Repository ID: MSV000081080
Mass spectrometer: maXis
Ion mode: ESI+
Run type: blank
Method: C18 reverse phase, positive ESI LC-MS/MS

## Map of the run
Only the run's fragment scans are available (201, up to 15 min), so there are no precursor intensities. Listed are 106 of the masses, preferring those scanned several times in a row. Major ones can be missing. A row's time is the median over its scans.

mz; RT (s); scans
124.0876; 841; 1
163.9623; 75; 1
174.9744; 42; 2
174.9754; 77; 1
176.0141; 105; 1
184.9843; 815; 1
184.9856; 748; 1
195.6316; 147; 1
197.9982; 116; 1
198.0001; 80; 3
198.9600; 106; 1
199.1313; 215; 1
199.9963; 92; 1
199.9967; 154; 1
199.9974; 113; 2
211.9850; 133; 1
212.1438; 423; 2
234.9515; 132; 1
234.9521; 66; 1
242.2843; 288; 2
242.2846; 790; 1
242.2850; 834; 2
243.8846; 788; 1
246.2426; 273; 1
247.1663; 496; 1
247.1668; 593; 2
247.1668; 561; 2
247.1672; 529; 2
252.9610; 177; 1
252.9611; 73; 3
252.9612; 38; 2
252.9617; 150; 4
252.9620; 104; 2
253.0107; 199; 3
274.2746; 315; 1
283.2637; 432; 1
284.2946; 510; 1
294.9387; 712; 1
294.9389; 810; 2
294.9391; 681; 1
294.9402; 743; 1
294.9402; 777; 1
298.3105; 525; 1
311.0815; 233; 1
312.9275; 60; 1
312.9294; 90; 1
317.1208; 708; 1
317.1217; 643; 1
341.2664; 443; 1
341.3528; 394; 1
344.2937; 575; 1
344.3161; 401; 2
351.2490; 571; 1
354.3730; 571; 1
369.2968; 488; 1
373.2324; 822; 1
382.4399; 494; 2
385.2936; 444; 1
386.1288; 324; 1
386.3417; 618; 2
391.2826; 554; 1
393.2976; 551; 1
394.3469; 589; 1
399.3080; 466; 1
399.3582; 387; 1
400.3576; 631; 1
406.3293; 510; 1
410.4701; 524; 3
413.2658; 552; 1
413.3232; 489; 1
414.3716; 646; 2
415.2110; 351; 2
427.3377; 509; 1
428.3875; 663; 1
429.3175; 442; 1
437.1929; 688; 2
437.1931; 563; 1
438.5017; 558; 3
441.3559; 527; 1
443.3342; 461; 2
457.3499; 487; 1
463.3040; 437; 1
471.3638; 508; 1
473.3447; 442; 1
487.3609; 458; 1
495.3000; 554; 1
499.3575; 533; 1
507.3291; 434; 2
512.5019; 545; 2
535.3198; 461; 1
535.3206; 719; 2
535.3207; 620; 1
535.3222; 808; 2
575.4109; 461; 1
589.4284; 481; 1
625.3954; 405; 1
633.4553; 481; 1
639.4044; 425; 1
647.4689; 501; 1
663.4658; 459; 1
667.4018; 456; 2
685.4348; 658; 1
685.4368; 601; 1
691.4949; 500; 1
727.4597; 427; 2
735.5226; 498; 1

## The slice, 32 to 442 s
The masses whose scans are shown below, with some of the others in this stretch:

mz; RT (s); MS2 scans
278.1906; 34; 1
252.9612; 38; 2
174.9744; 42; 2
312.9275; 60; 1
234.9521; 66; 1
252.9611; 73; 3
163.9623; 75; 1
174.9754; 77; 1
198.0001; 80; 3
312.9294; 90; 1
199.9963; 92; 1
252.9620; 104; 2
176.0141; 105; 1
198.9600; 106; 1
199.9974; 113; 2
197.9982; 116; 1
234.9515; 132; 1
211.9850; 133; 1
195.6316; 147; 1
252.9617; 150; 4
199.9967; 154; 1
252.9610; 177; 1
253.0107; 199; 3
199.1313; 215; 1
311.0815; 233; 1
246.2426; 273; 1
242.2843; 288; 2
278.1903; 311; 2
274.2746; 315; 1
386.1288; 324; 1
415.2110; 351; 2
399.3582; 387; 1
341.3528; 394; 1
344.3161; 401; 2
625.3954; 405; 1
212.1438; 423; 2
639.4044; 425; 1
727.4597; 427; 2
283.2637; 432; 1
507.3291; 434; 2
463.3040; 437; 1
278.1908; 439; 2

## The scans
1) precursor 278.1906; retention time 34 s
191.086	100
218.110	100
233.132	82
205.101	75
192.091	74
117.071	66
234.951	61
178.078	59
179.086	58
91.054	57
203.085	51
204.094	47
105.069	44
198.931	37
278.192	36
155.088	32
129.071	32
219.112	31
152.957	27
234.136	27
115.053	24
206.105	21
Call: Ion formula C20H24N+; adduct and structure open.

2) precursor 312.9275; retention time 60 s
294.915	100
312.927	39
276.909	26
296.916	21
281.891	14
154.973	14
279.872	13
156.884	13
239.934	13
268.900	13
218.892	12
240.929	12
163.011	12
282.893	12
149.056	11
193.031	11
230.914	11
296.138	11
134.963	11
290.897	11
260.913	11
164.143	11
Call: Losses from the precursor: H2O to 294.915.

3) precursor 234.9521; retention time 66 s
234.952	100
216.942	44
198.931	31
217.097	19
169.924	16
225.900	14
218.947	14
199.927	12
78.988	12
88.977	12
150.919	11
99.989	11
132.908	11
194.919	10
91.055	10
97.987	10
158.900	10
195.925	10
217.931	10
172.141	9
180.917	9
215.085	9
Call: Losses from the precursor: H2O to 216.942, 2 H2O to 198.931.

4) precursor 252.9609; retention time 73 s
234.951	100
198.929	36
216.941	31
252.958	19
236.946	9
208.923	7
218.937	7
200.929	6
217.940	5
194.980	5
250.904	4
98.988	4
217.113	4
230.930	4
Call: Reads as inorganic or metal-containing ion.

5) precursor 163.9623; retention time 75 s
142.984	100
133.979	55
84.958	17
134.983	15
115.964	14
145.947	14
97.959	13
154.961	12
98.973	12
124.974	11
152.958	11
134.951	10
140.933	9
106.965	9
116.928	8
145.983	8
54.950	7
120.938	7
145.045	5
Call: Reads as inorganic or metal-containing ion.

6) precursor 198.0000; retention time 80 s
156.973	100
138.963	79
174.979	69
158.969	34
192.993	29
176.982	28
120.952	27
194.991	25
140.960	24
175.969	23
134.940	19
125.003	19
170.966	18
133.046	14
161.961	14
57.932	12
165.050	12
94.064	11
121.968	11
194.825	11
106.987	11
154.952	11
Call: Reads as inorganic or metal-containing ion. This scan alone may not settle the call.

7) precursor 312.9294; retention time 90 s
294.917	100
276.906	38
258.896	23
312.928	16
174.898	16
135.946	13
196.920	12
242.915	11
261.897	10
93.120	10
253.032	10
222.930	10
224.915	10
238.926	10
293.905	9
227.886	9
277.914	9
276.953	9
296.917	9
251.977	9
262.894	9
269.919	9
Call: Losses from the precursor: H2O to 294.917, 3 H2O to 258.896.

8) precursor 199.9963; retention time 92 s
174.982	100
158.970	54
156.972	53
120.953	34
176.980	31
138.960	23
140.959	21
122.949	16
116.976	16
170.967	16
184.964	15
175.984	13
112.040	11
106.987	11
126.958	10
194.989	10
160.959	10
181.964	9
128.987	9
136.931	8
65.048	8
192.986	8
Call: Reads as inorganic or metal-containing ion. This scan alone may not settle the call.

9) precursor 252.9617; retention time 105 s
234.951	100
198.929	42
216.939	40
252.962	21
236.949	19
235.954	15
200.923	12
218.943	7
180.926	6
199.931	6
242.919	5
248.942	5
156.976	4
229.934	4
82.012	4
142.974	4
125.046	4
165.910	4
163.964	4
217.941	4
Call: Reads as inorganic or metal-containing ion.

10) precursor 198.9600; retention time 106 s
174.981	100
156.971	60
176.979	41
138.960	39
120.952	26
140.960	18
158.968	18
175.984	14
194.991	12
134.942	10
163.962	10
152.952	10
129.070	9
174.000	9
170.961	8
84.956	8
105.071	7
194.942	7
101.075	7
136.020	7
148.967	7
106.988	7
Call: Reads as inorganic or metal-containing ion. This scan alone may not settle the call.

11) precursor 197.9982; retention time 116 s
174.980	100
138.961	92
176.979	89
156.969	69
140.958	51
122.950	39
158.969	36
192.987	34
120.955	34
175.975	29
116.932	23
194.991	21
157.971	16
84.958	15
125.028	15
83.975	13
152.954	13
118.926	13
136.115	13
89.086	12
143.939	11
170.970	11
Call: Reads as inorganic or metal-containing ion.

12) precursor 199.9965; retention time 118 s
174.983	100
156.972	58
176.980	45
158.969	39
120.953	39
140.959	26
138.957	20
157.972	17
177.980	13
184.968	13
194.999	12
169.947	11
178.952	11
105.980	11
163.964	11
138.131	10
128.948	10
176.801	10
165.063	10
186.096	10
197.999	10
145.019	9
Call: Reads as inorganic or metal-containing ion. This scan alone may not settle the call.

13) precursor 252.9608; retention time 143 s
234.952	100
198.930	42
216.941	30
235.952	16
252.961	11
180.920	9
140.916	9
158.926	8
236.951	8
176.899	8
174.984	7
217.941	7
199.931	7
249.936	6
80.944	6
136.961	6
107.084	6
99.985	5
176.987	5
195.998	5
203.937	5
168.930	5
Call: Losses from the precursor: 2 H2O to 216.941, 3 H2O to 198.930.

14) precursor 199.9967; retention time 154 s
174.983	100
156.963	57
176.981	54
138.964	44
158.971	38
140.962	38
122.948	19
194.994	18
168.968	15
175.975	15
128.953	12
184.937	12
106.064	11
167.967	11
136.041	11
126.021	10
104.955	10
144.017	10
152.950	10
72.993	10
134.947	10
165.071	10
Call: Reads as inorganic or metal-containing ion. This scan alone may not settle the call.

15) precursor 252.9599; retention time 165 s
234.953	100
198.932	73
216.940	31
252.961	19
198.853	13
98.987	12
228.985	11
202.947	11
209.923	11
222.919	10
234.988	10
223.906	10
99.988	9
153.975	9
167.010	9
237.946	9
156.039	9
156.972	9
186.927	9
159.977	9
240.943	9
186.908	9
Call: Reads as inorganic or metal-containing ion. This scan alone may not settle the call.

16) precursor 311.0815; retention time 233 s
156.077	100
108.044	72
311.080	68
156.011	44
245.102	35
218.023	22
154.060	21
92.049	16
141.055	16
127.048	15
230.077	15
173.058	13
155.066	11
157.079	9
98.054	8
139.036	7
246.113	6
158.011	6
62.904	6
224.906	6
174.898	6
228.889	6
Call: [M+H]+ of C12H14N4O4S, probably Sulfadimethoxine, COc1cc(NS(=O)(=O)c2ccc(N)cc2)nc(OC)n1. Class: Benzene and substituted derivatives.
Fragment ions:
  92.049 C6H6N+
  108.044 C6H6NO+
  141.055 C7H9O3+
  154.060 C6H8N3O2+
  156.011 C6H6NO2S+
  156.077 C6H10N3O2+
  218.023 C6H8N3O4S+ (C6H7N lost)
  245.102 C12H13N4O2+ (H2O2S lost)
  311.080 C12H15N4O4S+ (precursor)
Candidates for C12H14N4O4S [M+H]+, with the chance of each:
  Sulfadimethoxine, COc1cc(NS(=O)(=O)c2ccc(N)cc2)nc(OC)n1: 0.75
  sulphamoprine, COc1cc(OC)nc(NS(=O)(=O)c2ccc(N)cc2)n1: 0.09
  Sulfadoxine, COc1ncnc(NS(=O)(=O)c2ccc(N)cc2)c1OC: 0.05
  not listed: 0.11

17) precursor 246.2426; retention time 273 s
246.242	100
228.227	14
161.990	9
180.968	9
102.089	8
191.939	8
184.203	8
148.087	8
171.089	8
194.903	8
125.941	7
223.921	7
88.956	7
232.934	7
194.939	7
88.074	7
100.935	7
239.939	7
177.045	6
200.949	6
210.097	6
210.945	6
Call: Best ion formula, uncertain: C14H32NO2+.

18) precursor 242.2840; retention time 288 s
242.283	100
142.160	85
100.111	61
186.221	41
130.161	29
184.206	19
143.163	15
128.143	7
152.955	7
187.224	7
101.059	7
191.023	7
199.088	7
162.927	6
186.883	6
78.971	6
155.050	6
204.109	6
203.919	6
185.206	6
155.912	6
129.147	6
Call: Ion formula C16H36N+; adduct and structure open. Class: Organonitrogen compounds. This scan alone may not settle the call.
Fragment ions:
  100.111 C6H14N+
  128.143 C8H18N+
  142.160 C9H20N+
  184.206 C12H26N+ (C4H10 lost)
  186.221 C12H28N+ (C4H8 lost)
  242.283 C16H36N+ (precursor)

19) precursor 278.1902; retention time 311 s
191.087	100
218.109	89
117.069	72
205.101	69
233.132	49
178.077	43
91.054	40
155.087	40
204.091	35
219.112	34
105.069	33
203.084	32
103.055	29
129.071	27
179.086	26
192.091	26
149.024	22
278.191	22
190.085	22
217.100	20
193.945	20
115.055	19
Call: Ion formula C20H24N+; adduct and structure open. Class: Dibenzocycloheptenes.
Fragment ions:
  91.054 C7H7+
  103.055 C8H7+
  105.069 C8H9+
  115.055 C9H7+
  117.069 C9H9+
  129.071 C10H9+
  179.086 C14H11+ (C6H13N lost)
  205.101 C16H13+ (C4H11N lost)
  233.132 C18H17+ (C2H7N lost)
  278.191 C20H24N+ (precursor)

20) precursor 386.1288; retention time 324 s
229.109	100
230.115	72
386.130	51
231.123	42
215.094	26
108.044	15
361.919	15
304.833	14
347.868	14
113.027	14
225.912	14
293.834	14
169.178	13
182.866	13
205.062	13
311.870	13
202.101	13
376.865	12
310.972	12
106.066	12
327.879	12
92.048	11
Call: C18H20N5O3S+; most likely C18H19N5O3S as [M+H]+. No structure assigned.

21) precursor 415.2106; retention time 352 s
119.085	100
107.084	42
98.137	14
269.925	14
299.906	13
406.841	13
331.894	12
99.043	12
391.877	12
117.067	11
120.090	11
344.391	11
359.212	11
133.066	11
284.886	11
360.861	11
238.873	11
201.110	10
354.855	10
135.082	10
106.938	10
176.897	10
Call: Best ion formula, uncertain: C24H31O6+. Much of the strong signal is not assigned to this ion.

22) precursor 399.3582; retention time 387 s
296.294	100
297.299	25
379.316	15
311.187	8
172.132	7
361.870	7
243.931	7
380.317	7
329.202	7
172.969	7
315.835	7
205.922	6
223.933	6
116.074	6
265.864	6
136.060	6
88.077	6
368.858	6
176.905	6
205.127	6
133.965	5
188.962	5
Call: C23H47N2O3+; most likely C23H46N2O3 as [M+H]+. No structure assigned. Class: Carboxylic acids and derivatives.
Fragment ions:
  172.132 C9H18NO2+
  296.294 C19H38NO+
Candidates for C23H46N2O3 [M+H]+, with the chance of each:
  pendecamaine, CCCCCCCCCCCCCCCC(=O)NCCC[N+](C)(C)CC(=O)[O-]: 0.46
  not listed: 0.54

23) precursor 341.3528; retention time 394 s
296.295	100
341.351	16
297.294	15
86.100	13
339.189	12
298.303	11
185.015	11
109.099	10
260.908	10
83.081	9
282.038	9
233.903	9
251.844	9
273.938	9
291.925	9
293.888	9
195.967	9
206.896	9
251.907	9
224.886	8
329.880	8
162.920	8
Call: C21H45N2O+; most likely C21H44N2O as [M+H]+. No structure assigned. This scan alone may not settle the call.
Fragment ions:
  296.295 C19H38NO+ (C2H7N lost)
  341.351 C21H45N2O+ (precursor)

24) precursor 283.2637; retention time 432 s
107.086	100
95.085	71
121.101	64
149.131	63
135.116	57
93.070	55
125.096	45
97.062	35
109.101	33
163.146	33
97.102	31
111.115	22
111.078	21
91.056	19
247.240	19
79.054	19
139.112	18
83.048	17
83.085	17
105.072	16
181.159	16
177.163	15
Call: C18H35O2+; most likely C18H34O2 as [M+H]+. No structure assigned.
Fragment ions:
  79.054 C6H7+
  83.048 C5H7O+
  83.085 C6H11+
  93.070 C7H9+
  95.085 C7H11+
  97.102 C7H13+
  107.086 C8H11+
  109.101 C8H13+
  121.101 C9H13+
  125.096 C8H13O+
  135.116 C10H15+
  139.112 C9H15O+
  181.159 C12H21O+
  247.240 C18H31+ (2 H2O lost)

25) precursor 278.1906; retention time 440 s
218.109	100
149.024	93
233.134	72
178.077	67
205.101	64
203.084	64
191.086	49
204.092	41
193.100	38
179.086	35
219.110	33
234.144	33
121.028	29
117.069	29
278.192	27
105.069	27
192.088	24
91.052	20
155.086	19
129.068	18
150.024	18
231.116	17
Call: Ion formula C20H24N+; adduct and structure open.

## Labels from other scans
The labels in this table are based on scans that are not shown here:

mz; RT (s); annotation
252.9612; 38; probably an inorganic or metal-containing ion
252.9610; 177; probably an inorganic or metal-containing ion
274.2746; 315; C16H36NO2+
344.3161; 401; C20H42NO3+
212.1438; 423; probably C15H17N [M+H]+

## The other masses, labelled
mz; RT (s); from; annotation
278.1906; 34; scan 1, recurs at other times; probably C20H24N+ (perhaps background, or a peak's tail)
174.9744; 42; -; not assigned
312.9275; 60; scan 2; not assigned
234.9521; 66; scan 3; not assigned
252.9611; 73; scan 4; probably an inorganic or metal-containing ion
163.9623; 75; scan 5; probably an inorganic or metal-containing ion
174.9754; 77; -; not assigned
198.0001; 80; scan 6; probably an inorganic or metal-containing ion
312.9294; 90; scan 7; not assigned
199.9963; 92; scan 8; probably an inorganic or metal-containing ion
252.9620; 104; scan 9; probably an inorganic or metal-containing ion
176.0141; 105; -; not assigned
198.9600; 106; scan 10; probably an inorganic or metal-containing ion
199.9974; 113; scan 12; probably an inorganic or metal-containing ion
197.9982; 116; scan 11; probably an inorganic or metal-containing ion
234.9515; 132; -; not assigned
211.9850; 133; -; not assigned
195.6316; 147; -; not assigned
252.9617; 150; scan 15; probably an inorganic or metal-containing ion
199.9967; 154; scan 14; probably an inorganic or metal-containing ion
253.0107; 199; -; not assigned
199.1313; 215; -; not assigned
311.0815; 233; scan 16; likely Sulfadimethoxine, C12H14N4O4S [M+H]+, often an added standard
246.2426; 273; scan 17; tentatively C14H32NO2+
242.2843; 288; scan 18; probably C16H36N+
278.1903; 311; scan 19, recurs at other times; C20H24N+ (perhaps background, or a peak's tail)
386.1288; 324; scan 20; probably C18H19N5O3S [M+H]+
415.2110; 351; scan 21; tentatively C24H31O6+ (the spectrum may be mixed)
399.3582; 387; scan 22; probably C23H46N2O3 [M+H]+
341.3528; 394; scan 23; probably C21H44N2O [M+H]+
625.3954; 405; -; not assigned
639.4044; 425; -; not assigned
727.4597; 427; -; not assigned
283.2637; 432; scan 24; probably C18H34O2 [M+H]+
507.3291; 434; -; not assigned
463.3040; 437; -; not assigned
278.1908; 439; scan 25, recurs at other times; probably C20H24N+ (perhaps background, or a peak's tail)